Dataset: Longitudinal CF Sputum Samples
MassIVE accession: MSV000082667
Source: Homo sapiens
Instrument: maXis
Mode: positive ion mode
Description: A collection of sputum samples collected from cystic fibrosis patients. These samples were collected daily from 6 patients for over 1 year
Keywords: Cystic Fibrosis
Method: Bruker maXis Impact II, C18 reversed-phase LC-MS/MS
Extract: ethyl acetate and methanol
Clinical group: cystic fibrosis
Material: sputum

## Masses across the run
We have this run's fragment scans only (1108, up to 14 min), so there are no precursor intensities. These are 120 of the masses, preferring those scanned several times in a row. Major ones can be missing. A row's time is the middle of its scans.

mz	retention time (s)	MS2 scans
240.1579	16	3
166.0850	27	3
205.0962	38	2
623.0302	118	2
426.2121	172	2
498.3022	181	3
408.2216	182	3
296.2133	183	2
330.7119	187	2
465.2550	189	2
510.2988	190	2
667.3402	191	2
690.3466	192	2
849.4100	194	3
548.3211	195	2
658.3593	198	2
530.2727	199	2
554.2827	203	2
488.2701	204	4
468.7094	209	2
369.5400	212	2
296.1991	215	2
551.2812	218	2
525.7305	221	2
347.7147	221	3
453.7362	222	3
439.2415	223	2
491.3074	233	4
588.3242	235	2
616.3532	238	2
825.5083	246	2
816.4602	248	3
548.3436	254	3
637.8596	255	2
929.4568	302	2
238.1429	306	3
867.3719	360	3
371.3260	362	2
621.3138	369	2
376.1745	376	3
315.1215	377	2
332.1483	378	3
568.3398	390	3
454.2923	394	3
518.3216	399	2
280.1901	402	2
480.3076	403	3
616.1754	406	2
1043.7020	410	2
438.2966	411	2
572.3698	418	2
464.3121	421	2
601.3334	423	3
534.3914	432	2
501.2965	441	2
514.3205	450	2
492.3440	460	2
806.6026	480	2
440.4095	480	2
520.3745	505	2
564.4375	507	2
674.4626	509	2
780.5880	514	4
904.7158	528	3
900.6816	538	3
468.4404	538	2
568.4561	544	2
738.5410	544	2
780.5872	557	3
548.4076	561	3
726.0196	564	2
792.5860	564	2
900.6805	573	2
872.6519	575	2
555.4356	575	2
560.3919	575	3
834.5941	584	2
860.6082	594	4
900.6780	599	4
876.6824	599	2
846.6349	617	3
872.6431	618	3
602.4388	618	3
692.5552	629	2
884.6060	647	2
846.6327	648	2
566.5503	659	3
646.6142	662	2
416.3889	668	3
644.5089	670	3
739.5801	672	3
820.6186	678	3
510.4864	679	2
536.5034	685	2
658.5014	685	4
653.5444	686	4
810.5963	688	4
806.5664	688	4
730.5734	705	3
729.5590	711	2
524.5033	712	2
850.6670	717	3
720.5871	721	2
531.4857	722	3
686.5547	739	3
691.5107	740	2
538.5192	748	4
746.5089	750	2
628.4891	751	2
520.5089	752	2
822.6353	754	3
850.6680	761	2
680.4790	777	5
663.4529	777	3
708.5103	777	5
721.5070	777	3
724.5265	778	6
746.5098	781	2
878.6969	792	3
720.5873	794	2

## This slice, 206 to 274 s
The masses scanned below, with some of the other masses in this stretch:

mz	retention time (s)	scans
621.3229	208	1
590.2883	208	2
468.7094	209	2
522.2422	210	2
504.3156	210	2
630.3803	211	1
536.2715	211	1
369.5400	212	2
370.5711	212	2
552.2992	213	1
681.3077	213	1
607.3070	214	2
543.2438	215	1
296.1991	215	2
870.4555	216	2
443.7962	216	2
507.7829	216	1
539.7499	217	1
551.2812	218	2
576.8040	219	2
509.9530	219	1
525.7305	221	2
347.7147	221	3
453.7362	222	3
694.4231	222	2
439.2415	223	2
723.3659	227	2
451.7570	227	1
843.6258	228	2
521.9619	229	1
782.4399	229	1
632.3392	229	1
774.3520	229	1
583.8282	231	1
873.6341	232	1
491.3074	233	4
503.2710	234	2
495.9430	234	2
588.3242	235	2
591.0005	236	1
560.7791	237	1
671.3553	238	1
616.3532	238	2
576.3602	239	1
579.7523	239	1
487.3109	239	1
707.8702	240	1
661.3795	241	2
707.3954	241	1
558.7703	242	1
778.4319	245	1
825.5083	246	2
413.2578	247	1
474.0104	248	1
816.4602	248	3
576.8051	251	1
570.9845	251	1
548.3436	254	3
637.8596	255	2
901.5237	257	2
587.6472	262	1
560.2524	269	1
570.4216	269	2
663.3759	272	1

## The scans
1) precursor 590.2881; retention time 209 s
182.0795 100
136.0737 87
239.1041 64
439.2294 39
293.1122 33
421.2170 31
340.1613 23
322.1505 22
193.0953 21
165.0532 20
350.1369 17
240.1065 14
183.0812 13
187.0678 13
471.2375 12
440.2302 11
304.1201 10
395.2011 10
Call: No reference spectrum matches. Formula: undetermined.

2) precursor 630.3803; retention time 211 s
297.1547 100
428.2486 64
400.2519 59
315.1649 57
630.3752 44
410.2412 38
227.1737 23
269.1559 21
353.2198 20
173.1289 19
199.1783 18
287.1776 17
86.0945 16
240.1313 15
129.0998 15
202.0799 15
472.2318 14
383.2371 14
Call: Best ion formula, uncertain: C28H52N7O9+. (p = 0.78).
Structure candidates for C28H51N7O9 [M+H]+, most likely first: 0.11 CCC(C)C(NC(=O)CNC(=O)C(N)CO)C(=O)NC(C)C(=O)NC(C(=O)NC(C)C(=O)NC(CC(C)C)C(=O)O)C(C)C; 0.08 CCC(C)C(NC(=O)C(CC(C)C)NC(=O)C(CO)NC(=O)C(N)CC(N)=O)C(=O)NC(C(=O)NC(C)C(=O)O)C(C)CC (in silico); 0.81 not listed
Peaks: 199.1783 C11H23N2O+; 202.0799 C7H12N3O4+; 227.1737 C12H23N2O2+; 269.1559 C7H21N6O5+; 287.1776 C22H23+; 297.1547 C13H21N4O4+; 315.1649 C13H23N4O5+; 428.2486 C19H34N5O6+; 630.3752 C28H52N7O9+ (precursor)

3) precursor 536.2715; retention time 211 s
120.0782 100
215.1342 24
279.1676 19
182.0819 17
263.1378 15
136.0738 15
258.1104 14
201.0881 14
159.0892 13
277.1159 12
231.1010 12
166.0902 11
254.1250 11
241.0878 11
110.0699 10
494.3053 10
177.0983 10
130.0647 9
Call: Best ion formula, uncertain: C25H38N5O8+. This scan alone may not settle the call. (p = 0.74).
Peaks: 110.0699 C5H8N3+; 130.0647 C9H8N+; 182.0819 C12H10N2+•; 201.0881 C11H11N3O+•; 231.1010 C14H15O3+; 254.1250 C12H18N2O4+•; 258.1104 C15H16NO3+; 263.1378 C14H19N2O3+; 277.1159 C14H17N2O4+; 279.1676 C15H23N2O3+

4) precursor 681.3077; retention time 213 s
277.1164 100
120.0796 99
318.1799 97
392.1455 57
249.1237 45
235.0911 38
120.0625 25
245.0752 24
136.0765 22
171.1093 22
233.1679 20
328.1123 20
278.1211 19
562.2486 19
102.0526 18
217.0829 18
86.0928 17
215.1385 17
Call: Best ion formula, uncertain: C30H45N6O12+. (p = 0.67).
Peaks: 120.0796 C8H10N+; 215.1385 C10H19N2O3+; 249.1237 C16H15N3+•; 318.1799 C17H24N3O3+; 328.1123 C13H18N3O7+; 562.2486 C26H36N5O9+

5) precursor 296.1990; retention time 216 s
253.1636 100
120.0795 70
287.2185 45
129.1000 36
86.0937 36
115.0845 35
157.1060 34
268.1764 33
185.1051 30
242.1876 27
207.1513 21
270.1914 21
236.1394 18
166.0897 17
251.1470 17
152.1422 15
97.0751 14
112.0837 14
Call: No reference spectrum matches. Formula: undetermined. Fragments with one fitting formula: 152.1422 C10H18N+, 120.0795 C8H10N+. Often a marker: 120.0795 (phenylalanine immonium); isomers are possible.

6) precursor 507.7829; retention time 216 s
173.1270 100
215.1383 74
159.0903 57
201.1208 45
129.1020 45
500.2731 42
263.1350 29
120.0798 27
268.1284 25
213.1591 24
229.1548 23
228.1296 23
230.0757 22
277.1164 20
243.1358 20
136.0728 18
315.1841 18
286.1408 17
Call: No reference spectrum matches. Formula: undetermined. Fragments with one fitting formula: 159.0903 C10H11N2+, 129.1020 C6H13N2O+, 120.0798 C8H10N+. Often a marker: 159.0903 (tryptophan immonium), 120.0798 (phenylalanine immonium); isomers are possible.

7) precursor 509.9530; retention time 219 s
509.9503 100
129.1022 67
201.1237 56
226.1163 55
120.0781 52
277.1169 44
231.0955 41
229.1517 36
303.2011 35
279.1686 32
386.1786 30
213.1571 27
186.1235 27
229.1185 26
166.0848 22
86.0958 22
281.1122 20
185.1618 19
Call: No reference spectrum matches. Formula: undetermined. Fragments with one fitting formula: 129.1022 C6H13N2O+, 86.0958 C5H12N+. Often a marker: 86.0958 (leucine or isoleucine immonium); isomers are possible.

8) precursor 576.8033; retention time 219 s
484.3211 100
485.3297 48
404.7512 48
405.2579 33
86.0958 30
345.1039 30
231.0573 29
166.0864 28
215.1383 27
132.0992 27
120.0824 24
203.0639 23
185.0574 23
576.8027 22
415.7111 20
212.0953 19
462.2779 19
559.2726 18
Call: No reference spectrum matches. Formula: undetermined. Fragments with one fitting formula: 86.0958 C5H12N+. Often a marker: 86.0958 (leucine or isoleucine immonium); isomers are possible.

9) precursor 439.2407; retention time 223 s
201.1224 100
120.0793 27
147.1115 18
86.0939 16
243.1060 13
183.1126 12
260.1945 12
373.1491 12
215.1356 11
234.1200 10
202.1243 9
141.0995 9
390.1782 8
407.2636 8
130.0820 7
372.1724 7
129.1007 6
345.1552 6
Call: Best ion formula, uncertain: C22H35N2O7+. This scan alone may not settle the call. (p = 0.70).
Peaks: 120.0793 C8H10N+; 129.1007 C6H13N2O+; 147.1115 C6H15N2O2+; 183.1126 C9H15N2O2+; 201.1224 C9H17N2O3+

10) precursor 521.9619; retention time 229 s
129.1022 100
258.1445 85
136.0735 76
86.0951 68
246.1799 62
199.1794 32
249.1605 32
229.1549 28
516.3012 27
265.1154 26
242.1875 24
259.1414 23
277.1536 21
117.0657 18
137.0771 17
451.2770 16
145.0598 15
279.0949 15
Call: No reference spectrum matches. Formula: undetermined. Fragments with one fitting formula: 145.0598 C5H9N2O3+, 129.1022 C6H13N2O+, 86.0951 C5H12N+. Often a marker: 86.0951 (leucine or isoleucine immonium); isomers are possible.

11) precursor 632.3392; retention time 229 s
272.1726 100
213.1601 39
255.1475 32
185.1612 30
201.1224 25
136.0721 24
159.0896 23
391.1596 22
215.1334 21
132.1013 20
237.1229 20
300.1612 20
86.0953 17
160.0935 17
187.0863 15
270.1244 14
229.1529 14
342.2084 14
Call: Best ion formula, uncertain: C30H46N7O8+. This scan alone may not settle the call. (p = 0.70).
Peaks: 86.0953 C5H12N+; 132.1013 C6H14NO2+; 159.0896 C10H11N2+; 187.0863 C11H11N2O+; 201.1224 C9H17N2O3+; 229.1529 C11H21N2O3+; 237.1229 C12H17N2O3+; 255.1475 C16H19N2O+; 270.1244 C20H16N+; 300.1612 C7H22N7O6+; 391.1596 C18H23N4O6+

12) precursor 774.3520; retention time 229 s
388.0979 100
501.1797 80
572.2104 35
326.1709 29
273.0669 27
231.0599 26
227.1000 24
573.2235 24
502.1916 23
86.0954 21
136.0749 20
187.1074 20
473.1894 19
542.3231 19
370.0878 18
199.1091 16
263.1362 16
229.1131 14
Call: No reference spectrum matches. Formula: undetermined. Fragments with one fitting formula: 136.0749 C8H10NO+, 86.0954 C5H12N+. Often a marker: 136.0749 (tyrosine immonium), 86.0954 (leucine or isoleucine immonium); isomers are possible.

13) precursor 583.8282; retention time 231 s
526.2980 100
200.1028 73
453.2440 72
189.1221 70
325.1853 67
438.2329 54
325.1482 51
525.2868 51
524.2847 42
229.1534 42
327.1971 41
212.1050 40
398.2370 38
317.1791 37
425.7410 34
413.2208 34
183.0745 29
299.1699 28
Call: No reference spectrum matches. Formula: undetermined.

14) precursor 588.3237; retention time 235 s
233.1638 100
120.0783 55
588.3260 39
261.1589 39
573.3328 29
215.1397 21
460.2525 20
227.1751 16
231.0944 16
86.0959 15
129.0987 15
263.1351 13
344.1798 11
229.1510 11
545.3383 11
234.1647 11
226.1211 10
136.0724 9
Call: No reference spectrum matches. Formula: undetermined. Fragments with one fitting formula: 86.0959 C5H12N+.

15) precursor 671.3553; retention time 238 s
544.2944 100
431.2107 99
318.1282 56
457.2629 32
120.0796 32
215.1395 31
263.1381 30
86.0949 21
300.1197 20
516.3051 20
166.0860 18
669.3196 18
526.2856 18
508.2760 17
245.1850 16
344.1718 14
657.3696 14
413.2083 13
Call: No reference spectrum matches. Formula: undetermined. Fragments with one fitting formula: 166.0860 C9H12NO2+, 120.0796 C8H10N+, 86.0949 C5H12N+. Often a marker: 120.0796 (phenylalanine immonium), 86.0949 (leucine or isoleucine immonium); isomers are possible.

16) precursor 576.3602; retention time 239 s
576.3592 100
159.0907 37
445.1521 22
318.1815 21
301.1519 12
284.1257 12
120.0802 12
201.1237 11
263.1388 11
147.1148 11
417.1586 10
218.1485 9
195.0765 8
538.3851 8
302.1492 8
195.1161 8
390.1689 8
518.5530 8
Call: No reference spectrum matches. Formula: undetermined. Fragments with one fitting formula: 159.0907 C10H11N2+, 120.0802 C8H10N+. Often a marker: 159.0907 (tryptophan immonium), 120.0802 (phenylalanine immonium); isomers are possible.

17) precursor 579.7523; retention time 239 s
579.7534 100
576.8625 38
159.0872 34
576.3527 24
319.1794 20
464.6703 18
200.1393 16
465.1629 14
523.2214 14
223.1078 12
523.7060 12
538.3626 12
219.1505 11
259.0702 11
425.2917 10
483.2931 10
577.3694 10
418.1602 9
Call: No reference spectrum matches. Formula: undetermined.

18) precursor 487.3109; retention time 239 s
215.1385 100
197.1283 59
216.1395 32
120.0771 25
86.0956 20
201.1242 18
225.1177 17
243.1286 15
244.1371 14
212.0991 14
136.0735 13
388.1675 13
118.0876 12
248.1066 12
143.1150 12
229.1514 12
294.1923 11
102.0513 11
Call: C23H43N4O7+; most likely C23H42N4O7 as [M+H]+. No structure assigned. This scan alone may not settle the call. (p = 0.75).
Peaks: 86.0956 C5H12N+; 136.0735 C6H8N4+•; 201.1242 C12H15N3+•; 215.1385 C10H19N2O3+; 225.1177 C6H17N4O5+; 243.1286 C6H19N4O6+; 248.1066 C17H14NO+; 294.1923 C16H26N2O3+•

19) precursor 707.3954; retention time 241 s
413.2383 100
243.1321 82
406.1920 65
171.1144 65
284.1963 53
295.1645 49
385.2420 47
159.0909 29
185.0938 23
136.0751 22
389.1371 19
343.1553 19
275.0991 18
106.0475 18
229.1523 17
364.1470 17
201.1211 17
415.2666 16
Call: C34H55N6O10+; most likely C34H54N6O10 as [M+H]+. No structure assigned. This scan alone may not settle the call. (p = 0.83).
Peaks: 136.0751 C8H10NO+; 159.0909 C10H11N2+; 201.1211 C9H17N2O3+; 229.1523 C11H21N2O3+; 243.1321 C11H19N2O4+; 343.1553 C9H23N6O8+; 364.1470 C17H22N3O6+; 389.1371 C13H21N6O8+

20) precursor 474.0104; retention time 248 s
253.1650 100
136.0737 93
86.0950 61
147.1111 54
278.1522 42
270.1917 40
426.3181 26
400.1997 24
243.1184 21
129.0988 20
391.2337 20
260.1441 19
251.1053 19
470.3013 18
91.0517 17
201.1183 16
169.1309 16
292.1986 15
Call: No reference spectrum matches. Formula: undetermined. Fragments with one fitting formula: 147.1111 C6H15N2O2+, 86.0950 C5H12N+. Often a marker: 86.0950 (leucine or isoleucine immonium); isomers are possible.

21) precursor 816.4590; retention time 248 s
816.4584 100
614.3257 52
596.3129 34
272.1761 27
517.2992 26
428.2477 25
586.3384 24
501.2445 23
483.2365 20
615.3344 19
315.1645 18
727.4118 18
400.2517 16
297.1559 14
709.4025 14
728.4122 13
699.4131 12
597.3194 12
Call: Best ion formula, uncertain: C39H62N9O10+. (p = 0.52).
Peaks: 297.1559 C14H17N8+; 615.3344 C32H47N4O8+; 699.4131 C35H55N8O7+; 728.4122 C36H56N8O8+•; 816.4584 C39H62N9O10+ (precursor)

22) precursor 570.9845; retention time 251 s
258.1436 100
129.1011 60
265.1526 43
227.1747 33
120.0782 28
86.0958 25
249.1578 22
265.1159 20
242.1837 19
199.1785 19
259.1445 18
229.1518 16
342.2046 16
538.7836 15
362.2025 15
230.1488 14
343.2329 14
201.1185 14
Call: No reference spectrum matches. Formula: undetermined. Fragments with one fitting formula: 86.0958 C5H12N+. Often a marker: 86.0958 (leucine or isoleucine immonium); isomers are possible.

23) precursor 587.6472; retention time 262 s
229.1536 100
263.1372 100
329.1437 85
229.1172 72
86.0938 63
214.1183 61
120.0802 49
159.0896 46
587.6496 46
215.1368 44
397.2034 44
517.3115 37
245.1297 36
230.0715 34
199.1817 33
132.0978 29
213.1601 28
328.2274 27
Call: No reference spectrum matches. Formula: undetermined. Fragments with one fitting formula: 159.0896 C10H11N2+, 120.0802 C8H10N+. Often a marker: 159.0896 (tryptophan immonium), 120.0802 (phenylalanine immonium); isomers are possible.

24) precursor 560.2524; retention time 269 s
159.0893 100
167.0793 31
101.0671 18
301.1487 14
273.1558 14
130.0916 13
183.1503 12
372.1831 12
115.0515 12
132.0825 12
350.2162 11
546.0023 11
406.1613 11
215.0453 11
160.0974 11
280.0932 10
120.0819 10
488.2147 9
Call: Best ion formula, uncertain: C27H38N5O6S+.

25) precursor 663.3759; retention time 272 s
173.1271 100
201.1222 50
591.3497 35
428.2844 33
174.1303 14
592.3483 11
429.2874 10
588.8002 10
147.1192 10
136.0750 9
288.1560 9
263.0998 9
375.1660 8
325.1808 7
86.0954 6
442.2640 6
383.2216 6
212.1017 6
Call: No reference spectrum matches. Formula: undetermined. Fragments with one fitting formula: 136.0750 C8H10NO+, 86.0954 C5H12N+.

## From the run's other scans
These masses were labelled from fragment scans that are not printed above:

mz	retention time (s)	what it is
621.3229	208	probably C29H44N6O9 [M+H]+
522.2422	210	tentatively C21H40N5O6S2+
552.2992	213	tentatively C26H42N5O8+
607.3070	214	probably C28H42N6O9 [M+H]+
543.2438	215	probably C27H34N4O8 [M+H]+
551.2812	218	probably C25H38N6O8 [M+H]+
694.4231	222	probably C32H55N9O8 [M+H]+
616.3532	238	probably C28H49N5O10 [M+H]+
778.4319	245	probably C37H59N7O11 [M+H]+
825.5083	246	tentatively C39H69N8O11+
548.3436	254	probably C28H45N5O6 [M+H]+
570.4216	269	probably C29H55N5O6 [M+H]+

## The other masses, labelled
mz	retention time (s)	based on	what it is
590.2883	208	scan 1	not assigned
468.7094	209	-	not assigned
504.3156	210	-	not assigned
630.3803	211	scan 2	tentatively C28H52N7O9+
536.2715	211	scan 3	tentatively C25H38N5O8+
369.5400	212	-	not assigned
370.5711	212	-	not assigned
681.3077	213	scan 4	tentatively C30H45N6O12+
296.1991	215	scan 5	not assigned
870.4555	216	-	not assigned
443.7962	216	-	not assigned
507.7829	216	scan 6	not assigned
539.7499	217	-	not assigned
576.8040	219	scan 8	not assigned
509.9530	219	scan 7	not assigned
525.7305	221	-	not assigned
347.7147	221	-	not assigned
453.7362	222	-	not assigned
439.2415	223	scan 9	tentatively C22H35N2O7+
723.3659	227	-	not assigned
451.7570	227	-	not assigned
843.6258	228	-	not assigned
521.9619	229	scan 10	not assigned
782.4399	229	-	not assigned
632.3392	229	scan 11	tentatively C30H46N7O8+
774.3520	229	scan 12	not assigned
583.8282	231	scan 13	not assigned
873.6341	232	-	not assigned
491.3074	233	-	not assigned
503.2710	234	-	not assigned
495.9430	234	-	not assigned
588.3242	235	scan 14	not assigned
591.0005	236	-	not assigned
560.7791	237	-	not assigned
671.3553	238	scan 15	not assigned
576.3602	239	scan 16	not assigned
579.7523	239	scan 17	not assigned
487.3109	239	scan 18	probably C23H42N4O7 [M+H]+
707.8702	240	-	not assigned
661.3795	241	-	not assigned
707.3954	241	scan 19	probably C34H54N6O10 [M+H]+
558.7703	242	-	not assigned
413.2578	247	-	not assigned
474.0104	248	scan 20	not assigned
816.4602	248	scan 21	tentatively C39H62N9O10+
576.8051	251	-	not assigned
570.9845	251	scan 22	not assigned
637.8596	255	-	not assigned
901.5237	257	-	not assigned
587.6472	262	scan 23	not assigned
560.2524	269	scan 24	tentatively C27H38N5O6S+
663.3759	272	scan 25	not assigned